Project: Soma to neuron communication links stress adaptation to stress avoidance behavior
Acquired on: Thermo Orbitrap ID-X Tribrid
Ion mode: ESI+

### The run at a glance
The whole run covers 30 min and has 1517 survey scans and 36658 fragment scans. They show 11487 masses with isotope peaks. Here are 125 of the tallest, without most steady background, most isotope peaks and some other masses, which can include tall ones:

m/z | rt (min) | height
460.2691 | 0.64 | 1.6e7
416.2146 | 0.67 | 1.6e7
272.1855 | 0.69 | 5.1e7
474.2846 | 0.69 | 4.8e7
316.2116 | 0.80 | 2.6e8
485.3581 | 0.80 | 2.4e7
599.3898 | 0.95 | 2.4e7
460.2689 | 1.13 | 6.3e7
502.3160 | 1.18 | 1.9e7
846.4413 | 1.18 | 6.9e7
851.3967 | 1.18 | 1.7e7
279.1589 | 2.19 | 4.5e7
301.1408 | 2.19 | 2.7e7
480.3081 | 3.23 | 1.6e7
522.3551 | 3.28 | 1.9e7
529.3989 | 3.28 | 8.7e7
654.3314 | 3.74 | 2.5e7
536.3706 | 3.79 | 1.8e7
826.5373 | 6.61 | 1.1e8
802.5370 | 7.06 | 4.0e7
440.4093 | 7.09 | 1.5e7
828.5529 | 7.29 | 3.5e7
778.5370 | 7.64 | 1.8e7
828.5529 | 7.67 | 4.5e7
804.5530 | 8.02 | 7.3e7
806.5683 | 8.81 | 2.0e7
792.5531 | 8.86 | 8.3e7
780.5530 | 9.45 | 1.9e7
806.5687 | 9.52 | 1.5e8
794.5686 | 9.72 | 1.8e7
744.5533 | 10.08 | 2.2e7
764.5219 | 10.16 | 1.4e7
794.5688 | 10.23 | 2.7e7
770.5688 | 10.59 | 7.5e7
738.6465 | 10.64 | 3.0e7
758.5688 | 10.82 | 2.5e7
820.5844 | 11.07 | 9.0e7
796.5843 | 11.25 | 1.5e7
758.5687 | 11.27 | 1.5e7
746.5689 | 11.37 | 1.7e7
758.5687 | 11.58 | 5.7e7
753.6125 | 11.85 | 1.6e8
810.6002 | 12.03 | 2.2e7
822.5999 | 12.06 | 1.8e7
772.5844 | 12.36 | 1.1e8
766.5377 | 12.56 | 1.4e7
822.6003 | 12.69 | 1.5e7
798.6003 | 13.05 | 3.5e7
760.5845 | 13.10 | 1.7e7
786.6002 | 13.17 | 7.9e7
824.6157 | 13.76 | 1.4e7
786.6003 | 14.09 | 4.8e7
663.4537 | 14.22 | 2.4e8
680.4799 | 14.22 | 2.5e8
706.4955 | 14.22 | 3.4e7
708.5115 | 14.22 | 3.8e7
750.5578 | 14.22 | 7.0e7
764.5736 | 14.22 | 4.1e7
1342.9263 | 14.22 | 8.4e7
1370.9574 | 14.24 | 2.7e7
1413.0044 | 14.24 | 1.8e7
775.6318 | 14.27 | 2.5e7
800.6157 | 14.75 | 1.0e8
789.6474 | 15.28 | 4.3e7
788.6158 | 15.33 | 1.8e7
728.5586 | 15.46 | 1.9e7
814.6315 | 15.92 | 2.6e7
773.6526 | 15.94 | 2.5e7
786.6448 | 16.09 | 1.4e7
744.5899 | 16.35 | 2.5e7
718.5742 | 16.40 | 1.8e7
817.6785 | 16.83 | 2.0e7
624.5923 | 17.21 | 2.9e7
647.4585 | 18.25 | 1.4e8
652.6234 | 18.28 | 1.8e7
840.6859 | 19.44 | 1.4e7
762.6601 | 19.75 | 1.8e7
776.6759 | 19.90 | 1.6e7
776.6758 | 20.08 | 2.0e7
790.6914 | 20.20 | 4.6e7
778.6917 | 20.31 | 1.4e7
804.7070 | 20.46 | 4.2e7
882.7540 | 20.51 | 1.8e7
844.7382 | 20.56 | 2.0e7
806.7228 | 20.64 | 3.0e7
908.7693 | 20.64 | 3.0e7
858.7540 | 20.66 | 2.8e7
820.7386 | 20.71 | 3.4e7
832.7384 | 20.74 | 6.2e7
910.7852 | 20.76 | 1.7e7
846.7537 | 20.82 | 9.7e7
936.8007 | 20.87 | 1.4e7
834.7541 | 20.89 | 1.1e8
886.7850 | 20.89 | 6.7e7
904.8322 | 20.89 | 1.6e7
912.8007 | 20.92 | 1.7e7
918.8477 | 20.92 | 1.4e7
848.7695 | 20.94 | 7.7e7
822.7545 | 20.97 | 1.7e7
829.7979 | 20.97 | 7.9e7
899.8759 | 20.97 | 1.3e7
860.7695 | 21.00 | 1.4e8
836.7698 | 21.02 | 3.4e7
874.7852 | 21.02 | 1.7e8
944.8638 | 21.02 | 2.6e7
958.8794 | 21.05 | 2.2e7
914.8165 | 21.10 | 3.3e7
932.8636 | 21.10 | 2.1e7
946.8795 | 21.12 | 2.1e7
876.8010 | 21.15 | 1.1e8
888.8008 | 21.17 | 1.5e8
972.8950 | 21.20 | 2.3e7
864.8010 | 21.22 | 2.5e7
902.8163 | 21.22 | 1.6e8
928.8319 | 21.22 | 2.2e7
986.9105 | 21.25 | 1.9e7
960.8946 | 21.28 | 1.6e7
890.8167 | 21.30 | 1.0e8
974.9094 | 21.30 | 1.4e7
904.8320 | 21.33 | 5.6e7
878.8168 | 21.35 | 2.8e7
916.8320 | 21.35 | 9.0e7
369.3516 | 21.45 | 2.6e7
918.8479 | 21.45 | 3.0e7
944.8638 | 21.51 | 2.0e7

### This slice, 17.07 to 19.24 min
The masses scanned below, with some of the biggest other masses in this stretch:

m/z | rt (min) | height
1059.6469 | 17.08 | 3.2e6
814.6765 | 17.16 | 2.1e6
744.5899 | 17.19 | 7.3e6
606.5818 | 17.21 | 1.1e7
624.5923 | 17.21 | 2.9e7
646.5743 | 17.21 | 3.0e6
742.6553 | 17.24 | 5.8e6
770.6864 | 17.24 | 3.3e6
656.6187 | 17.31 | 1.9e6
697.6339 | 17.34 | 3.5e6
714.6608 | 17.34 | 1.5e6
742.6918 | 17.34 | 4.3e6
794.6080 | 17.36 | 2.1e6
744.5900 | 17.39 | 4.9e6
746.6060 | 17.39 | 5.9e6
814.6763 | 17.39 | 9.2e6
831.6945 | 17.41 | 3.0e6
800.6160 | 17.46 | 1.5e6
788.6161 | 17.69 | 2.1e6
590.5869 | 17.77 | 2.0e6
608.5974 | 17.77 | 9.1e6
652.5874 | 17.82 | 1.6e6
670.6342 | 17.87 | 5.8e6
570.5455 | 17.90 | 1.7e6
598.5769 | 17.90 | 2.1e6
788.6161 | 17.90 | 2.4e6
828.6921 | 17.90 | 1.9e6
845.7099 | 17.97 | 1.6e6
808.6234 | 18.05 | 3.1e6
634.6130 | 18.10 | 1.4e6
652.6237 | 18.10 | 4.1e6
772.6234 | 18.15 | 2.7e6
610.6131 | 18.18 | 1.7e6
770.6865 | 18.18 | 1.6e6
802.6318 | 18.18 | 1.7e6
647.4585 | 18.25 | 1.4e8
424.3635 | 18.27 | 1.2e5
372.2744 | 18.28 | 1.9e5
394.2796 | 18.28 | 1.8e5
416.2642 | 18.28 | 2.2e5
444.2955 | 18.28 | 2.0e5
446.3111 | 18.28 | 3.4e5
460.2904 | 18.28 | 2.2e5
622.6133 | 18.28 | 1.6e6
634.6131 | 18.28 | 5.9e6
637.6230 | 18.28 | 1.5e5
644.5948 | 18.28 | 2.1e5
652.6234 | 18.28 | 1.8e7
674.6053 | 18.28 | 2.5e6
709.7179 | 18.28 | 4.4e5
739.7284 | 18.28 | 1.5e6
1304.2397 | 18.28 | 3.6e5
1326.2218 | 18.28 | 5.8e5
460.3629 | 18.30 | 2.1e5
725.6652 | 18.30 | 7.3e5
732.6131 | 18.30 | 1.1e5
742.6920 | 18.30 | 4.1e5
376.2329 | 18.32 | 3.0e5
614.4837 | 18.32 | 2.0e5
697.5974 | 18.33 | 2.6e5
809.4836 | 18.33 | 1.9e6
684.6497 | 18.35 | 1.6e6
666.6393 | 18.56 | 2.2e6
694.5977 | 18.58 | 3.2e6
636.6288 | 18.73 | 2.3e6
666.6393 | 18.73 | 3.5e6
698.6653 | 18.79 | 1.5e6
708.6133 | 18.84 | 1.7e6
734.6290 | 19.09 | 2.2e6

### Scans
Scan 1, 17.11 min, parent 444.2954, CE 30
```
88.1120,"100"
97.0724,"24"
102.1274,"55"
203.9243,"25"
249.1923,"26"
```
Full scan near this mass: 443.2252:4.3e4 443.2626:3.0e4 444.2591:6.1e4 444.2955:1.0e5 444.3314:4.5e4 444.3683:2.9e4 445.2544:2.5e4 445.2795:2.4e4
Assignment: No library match. No confident formula. Small ions: 102.1274 C6H16N+, 88.1120 C5H14N+. The spectrum may be mixed.

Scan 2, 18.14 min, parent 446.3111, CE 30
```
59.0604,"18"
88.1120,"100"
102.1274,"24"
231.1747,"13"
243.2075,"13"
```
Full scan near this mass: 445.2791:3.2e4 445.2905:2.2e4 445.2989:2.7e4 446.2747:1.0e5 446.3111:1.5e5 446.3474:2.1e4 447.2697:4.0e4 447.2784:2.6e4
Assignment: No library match. No confident formula. Small ions: 102.1274 C6H16N+, 88.1120 C5H14N+, 59.0604 C2H7N2+.

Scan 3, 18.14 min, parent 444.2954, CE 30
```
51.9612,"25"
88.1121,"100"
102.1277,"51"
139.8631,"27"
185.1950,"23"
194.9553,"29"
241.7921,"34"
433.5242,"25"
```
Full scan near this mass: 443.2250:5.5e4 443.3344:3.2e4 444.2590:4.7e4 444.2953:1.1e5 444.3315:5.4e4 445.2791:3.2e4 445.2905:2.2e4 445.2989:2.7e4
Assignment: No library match. No confident formula. Small ions: 102.1277 C6H16N+, 88.1121 C5H14N+. The spectrum may be mixed.

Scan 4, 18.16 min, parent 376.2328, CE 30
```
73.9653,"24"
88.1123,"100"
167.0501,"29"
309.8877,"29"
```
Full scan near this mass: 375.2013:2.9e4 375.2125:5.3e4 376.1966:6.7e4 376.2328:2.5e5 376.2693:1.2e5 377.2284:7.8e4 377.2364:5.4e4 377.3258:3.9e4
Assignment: Best ion formula, uncertain: C18H34NO7+. This ion alone may not settle the call. Estimated probability 0.68.
Peak formulas, by exact mass:
- m/z 88.1123 C5H14N+

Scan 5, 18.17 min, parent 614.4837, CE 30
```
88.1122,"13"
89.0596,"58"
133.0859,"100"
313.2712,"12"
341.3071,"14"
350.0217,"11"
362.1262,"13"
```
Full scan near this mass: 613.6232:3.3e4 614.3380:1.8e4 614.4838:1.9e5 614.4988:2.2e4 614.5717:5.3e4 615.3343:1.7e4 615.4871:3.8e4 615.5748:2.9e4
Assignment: Best ion formula, uncertain: C31H68NO10+. Estimated probability 0.69.
Peak formulas, by exact mass:
- m/z 89.0596 C4H9O2+
- m/z 133.0859 C6H13O3+
Candidates for C31H64O10 [M+NH4]+, with the chance of each:
- CCCCCCCCCCCCCOCCOCCOCCOCCOCCOCCOCCOCCOCCO, p=0.21
- something else, p=0.79

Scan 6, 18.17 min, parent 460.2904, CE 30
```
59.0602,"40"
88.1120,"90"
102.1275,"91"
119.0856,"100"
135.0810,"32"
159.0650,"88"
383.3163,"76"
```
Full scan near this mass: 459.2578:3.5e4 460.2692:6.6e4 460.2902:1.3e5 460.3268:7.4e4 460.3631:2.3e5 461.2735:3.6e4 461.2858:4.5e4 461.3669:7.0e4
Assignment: Best ion formula, uncertain: C23H42NO8+. The call may need more than this one scan. Estimated probability 0.73. The spectrum may be mixed.
Peak formulas, by exact mass:
- m/z 119.0856 C9H11+
- m/z 135.0810 C9H11O+
- m/z 159.0650 C7H11O4+

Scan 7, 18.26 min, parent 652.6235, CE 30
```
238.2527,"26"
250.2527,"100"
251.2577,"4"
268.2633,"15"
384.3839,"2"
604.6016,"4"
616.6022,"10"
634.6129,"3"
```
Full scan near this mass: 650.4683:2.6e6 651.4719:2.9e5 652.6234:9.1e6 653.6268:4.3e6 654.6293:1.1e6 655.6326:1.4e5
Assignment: C41H82NO4+; most likely C41H81NO4 as [M+H]+. No structure assigned. Estimated probability 0.99. Likely class: Sphingolipids.
Peak formulas, by exact mass:
- m/z 238.2527 C16H32N+
- m/z 250.2527 C17H32N+
- m/z 268.2633 C17H34NO+
- m/z 604.6016 C40H78NO2+ (loss of CH4O2)
- m/z 616.6022 C41H78NO2+ (loss of 2 H2O)

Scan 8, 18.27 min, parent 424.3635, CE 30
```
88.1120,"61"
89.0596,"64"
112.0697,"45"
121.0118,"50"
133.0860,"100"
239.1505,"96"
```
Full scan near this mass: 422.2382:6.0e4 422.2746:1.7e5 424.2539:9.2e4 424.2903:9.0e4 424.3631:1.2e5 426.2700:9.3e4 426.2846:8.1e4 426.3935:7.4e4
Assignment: Ion formula C22H50NO6+; adduct and structure open. Estimated probability 0.98. Likely class: Organooxygen compounds.

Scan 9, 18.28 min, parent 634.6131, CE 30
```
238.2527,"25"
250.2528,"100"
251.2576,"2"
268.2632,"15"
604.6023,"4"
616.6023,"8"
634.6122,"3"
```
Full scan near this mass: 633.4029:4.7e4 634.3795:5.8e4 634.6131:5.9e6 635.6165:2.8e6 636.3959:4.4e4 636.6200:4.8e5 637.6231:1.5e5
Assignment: Elutes with scan 7, and the two masses fit one molecule, C41H81NO4, as [M+H]+ there and [M+H-H2O]+ here. So this ion is probably C41H80NO3+.
Peak formulas, by exact mass:
- m/z 238.2527 C16H32N+
- m/z 250.2528 C17H32N+
- m/z 268.2632 C17H34NO+
- m/z 616.6023 C41H78NO2+ (loss of H2O)
- m/z 634.6122 C41H80NO3+ (precursor)

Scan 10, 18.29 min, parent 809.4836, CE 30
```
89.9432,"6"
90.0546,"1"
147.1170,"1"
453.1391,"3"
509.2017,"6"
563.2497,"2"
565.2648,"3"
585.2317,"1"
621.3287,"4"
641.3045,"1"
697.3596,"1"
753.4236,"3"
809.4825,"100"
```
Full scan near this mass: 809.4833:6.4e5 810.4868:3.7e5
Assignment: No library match. No confident formula. Small ions: 147.1170 C11H15+, 90.0546 C3H8NO2+.

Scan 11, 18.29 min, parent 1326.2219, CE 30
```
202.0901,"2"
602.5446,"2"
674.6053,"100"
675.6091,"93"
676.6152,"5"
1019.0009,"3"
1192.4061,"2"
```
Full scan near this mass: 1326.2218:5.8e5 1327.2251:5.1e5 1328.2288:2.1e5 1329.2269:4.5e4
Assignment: Elutes with scan 7, and together they fit one molecule, C41H81NO4, as [M+H]+ there and [2M+Na]+ here. The ion is then C82H162N2NaO8+.

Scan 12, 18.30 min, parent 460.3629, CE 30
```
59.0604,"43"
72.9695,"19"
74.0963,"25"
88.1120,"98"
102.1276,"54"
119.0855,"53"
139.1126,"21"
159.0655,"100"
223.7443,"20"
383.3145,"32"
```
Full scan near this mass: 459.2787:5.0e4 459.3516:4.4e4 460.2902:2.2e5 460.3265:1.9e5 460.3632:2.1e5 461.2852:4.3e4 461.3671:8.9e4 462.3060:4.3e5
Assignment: Best ion formula, uncertain: C25H50NO6+. Estimated probability 0.80. The spectrum may be mixed.
Peak formulas, by exact mass:
- m/z 119.0855 C9H11+
- m/z 159.0655 C7H11O4+
- m/z 383.3145 C23H43O4+ (loss of C2H7NO2)

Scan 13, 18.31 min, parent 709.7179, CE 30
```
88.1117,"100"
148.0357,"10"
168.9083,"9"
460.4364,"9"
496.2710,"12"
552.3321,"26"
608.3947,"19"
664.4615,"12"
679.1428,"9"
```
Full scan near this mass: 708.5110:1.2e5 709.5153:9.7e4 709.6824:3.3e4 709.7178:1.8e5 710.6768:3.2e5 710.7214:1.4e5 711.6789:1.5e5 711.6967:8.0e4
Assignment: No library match. Candidate ion formulas, none certain: C45H93N2O3+, score 0.20. Small ions: 88.1117 C5H14N+.

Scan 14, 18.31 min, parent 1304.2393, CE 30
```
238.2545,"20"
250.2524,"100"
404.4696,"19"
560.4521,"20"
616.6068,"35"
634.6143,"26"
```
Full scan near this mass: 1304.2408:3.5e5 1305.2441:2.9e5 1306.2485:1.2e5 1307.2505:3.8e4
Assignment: Comes out with scan 7, and together they fit one molecule, C41H81NO4, as [M+H]+ there and [2M+H]+ here. The ion is then C82H163N2O8+.

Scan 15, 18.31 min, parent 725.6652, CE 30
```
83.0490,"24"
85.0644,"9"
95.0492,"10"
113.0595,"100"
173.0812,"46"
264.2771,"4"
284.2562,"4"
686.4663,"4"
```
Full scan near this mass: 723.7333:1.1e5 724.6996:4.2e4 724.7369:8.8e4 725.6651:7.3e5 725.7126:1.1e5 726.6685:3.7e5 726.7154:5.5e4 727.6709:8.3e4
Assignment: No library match. No confident formula. Small ions: 113.0595 C6H9O2+, 95.0492 C6H7O+, 85.0644 C5H9O+, 83.0490 C5H7O+.

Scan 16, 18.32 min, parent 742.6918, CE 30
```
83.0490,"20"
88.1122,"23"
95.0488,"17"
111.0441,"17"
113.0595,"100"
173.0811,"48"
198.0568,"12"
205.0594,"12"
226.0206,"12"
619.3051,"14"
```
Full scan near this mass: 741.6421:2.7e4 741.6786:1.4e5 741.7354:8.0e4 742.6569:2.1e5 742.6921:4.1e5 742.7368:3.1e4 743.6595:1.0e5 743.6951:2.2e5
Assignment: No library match. No confident formula. Small ions: 113.0595 C6H9O2+, 111.0441 C6H7O2+, 95.0488 C6H7O+, 88.1122 C5H14N+, 83.0490 C5H7O+.

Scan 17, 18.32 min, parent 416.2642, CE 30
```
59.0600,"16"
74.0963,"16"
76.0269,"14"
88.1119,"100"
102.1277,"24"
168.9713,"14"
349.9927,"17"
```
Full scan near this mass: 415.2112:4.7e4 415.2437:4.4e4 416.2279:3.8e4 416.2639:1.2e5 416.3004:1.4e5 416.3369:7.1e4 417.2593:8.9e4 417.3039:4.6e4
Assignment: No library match. No confident formula. Small ions: 102.1277 C6H16N+, 88.1119 C5H14N+, 74.0963 C4H12N+, 59.0600 C2H7N2+. The spectrum may be mixed.

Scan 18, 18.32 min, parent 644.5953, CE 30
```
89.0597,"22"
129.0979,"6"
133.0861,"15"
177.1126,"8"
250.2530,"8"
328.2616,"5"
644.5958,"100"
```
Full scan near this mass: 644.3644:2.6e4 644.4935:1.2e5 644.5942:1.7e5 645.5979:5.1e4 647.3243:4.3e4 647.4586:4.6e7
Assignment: A weak lead: Cer 40:1;O2, C40H79NO3, [M+Na]+. Estimated probability 0.67.
Peak formulas, by exact mass:
- m/z 250.2530 C17H32N+
- m/z 644.5958 C40H79NNaO3+ (precursor)

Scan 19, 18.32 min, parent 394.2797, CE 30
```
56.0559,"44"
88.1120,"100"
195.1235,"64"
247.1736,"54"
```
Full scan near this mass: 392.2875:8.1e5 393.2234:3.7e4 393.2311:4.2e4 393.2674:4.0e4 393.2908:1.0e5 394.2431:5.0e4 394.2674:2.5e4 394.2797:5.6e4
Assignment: Best ion formula, uncertain: C19H40NO7+. This ion alone may not settle the call. The spectrum may be mixed.

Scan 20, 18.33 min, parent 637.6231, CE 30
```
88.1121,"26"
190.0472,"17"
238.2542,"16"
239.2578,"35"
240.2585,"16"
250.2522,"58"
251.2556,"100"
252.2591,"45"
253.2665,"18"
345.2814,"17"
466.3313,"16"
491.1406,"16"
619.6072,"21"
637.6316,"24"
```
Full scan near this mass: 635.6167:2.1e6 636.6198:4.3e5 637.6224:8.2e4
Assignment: Best ion formula, uncertain: C40H81N2O3+. Much of the strong signal is not assigned to this ion.

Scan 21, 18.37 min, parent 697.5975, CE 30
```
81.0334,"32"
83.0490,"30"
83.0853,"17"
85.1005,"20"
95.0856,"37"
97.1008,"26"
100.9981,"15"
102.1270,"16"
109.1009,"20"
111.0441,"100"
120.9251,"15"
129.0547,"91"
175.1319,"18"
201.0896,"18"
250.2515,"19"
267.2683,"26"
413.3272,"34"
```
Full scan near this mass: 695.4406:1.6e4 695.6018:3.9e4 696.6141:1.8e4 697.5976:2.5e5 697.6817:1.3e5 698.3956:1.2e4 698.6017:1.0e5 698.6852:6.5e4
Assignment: C42H81O7+; most likely C42H80O7 as [M+H]+. No structure assigned. Estimated probability 0.96.
Peak formulas, by exact mass:
- m/z 81.0334 C5H5O+
- m/z 83.0490 C5H7O+
- m/z 83.0853 C6H11+
- m/z 85.1005 C6H13+
- m/z 95.0856 C7H11+
- m/z 97.1008 C7H13+
- m/z 109.1009 C8H13+
- m/z 111.0441 C6H7O2+
- m/z 129.0547 C6H9O3+
- m/z 175.1319 C9H19O3+
- m/z 267.2683 C18H35O+
Candidates for C42H80O7 [M+H]+, with the chance of each:
- CCCCCCCCCCCCCCCCCC(=O)OC(CO)C1OCC(O)C1OC(=O)CCCCCCCCCCCCCCCCC, p=0.11
- CC(C)CCCCCCCCCCCCCCC(=O)OCC(OC(=O)CCCCCCCCCCCCCCC(C)C)C1OCC(O)C1O, p=0.10
- CCCCCCCCCCCCCCCCCC(=O)OCC(OC(=O)CCCCCCCCCCCCCCCCC)C1OCC(O)C1O, p=0.09
- CCCCCCCCCCCCCCCCCC(=O)OCC1OCC(O)C(OC(=O)CCCCCCCCCCCCCCCCC)C1O, p=0.05
- something else, p=0.65

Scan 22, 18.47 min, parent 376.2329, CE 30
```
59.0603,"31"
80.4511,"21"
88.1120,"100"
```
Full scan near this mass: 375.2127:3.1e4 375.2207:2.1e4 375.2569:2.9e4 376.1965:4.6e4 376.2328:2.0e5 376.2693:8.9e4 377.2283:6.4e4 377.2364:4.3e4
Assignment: Best ion formula, uncertain: C18H34NO7+. This scan alone may not settle the call. Estimated probability 0.83.
Peak formulas, by exact mass:
- m/z 88.1120 C5H14N+

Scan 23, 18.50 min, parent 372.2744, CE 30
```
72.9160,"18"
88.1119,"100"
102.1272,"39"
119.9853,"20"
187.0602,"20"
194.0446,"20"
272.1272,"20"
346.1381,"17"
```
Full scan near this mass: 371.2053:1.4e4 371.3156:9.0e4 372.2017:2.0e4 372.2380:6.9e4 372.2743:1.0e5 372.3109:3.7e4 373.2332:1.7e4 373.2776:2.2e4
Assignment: Ion formula C20H38NO5+; adduct and structure open. This scan alone may not settle the call. Estimated probability 0.98. The spectrum may be mixed.
Peak formulas, by exact mass:
- m/z 88.1119 C5H14N+
- m/z 102.1272 C6H16N+
- m/z 187.0602 C8H11O5+

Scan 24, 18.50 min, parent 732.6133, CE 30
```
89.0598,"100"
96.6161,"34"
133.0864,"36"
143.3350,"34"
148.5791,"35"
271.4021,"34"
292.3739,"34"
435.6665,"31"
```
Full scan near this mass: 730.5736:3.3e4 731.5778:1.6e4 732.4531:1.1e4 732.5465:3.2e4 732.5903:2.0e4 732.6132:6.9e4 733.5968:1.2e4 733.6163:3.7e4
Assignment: Best ion formula, uncertain: C45H82NO6+. This scan alone may not settle the call. Much of the strong signal is not assigned to this ion.

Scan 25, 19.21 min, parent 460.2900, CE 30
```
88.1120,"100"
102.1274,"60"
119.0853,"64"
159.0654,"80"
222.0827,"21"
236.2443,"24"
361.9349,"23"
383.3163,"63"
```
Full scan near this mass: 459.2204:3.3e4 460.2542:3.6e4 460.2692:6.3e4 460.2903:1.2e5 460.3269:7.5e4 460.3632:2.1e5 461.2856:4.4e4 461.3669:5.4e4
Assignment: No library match. No confident formula. Small ions: 119.0853 C9H11+, 102.1274 C6H16N+, 88.1120 C5H14N+. The spectrum may be mixed.

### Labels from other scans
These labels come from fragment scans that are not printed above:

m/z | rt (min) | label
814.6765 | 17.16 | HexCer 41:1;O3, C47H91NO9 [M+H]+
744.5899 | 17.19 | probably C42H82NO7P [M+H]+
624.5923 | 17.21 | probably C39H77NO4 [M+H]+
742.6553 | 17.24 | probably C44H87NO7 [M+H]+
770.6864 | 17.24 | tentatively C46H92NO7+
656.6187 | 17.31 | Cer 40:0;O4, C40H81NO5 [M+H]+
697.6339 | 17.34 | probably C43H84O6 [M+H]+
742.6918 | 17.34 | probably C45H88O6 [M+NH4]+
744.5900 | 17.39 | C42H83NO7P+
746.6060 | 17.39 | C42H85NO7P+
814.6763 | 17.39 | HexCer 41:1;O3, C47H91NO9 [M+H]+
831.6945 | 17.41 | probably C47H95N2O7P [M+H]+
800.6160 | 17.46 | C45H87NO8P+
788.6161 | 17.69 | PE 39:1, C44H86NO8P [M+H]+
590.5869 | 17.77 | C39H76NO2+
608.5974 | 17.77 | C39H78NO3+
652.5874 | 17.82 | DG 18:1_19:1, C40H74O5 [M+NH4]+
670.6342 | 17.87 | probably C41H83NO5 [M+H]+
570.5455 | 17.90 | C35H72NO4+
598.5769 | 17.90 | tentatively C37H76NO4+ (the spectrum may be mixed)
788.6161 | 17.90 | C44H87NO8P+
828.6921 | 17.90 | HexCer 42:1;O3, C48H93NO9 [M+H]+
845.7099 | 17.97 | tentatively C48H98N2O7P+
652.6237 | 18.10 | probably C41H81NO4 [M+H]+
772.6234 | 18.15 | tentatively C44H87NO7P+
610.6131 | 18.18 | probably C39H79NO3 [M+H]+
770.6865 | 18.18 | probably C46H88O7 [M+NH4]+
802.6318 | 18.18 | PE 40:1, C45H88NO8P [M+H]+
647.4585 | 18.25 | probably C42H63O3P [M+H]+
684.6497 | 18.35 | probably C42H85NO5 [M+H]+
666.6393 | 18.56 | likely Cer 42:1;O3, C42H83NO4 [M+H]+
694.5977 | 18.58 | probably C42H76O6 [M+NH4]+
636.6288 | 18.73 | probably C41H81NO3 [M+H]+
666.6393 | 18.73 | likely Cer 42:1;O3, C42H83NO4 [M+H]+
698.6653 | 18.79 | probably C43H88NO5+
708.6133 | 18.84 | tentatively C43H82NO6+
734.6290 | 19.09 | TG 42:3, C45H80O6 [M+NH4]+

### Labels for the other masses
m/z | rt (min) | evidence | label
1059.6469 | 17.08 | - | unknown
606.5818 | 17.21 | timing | probably [M+H-H2O]+ of the molecule that gives 624.5923 (C39H77NO4)
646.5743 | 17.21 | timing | probably [M+Na]+ of the molecule that gives 624.5923 (C39H77NO4)
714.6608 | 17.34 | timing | probably [M+NH4]+ of the molecule that gives 697.6339 (C43H84O6)
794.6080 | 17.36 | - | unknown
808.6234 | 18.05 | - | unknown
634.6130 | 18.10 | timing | probably [M+H-H2O]+ of the molecule that gives 652.6237 (C41H81NO4)
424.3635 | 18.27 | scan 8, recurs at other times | C22H50NO6+ (perhaps background, or a peak's tail)
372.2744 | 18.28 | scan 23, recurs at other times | probably C20H38NO5+ (the spectrum may be mixed) (perhaps background, or a peak's tail)
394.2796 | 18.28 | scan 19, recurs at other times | tentatively C19H40NO7+ (the spectrum may be mixed) (perhaps background, or a peak's tail)
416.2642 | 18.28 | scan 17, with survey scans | probably an isotope peak of 413.2661
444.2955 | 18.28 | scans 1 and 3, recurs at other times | unknown (perhaps background, or a peak's tail)
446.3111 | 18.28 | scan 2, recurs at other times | unknown (perhaps background, or a peak's tail)
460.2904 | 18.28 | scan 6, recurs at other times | tentatively C23H42NO8+ (the spectrum may be mixed) (perhaps background, or a peak's tail)
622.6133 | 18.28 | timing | probably [M+H]+ of the molecule that gives 644.5948 (tentatively Cer 40:1;O2)
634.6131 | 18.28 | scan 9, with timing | probably [M+H-H2O]+ of the molecule that gives 652.6234 (C41H81NO4)
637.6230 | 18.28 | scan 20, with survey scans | probably an isotope peak of 634.6131, and not the ion that its scan alone suggests
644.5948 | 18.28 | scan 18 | tentatively Cer 40:1;O2, C40H79NO3 [M+Na]+
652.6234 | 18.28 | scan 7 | probably C41H81NO4 [M+H]+
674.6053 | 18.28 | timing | probably [M+Na]+ of the molecule that gives 652.6234 (C41H81NO4)
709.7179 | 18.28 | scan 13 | unknown
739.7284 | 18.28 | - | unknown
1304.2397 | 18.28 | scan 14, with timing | probably [2M+H]+ of the molecule that gives 652.6234 (C41H81NO4)
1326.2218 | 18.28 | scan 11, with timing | probably [2M+Na]+ of the molecule that gives 652.6234 (C41H81NO4)
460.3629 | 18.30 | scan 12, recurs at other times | tentatively C25H50NO6+ (the spectrum may be mixed) (perhaps background, or a peak's tail)
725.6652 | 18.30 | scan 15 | unknown
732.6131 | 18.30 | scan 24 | tentatively C45H82NO6+ (the spectrum may be mixed)
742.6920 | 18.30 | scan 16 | unknown
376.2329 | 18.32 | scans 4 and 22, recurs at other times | tentatively C18H34NO7+ (perhaps background, or a peak's tail)
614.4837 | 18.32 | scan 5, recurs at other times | tentatively C31H68NO10+ (perhaps background, or a peak's tail)
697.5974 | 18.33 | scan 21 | probably C42H80O7 [M+H]+
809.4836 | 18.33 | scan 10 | unknown

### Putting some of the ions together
- At 17.21 min, 3 masses probably come from one molecule, C39H77NO4: 624.5923 [M+H]+, 646.5743 [M+Na]+ and 606.5818 [M+H-H2O]+.
- At 17.34 min, 2 masses probably come from one molecule, C43H84O6: 697.6339 [M+H]+ and 714.6608 [M+NH4]+.
- At 18.10 min, 2 masses probably come from one molecule, C41H81NO4: 652.6237 [M+H]+ and 634.6130 [M+H-H2O]+.
- At 18.28 min, 2 masses probably come from one molecule, tentatively Cer 40:1;O2 (C40H79NO3): 644.5948 [M+Na]+ and 622.6133 [M+H]+.
- At 18.28 min, 5 masses probably come from one molecule, C41H81NO4: 652.6234 [M+H]+, 674.6053 [M+Na]+, 634.6131 [M+H-H2O]+, 1304.2397 [2M+H]+ and 1326.2218 [2M+Na]+.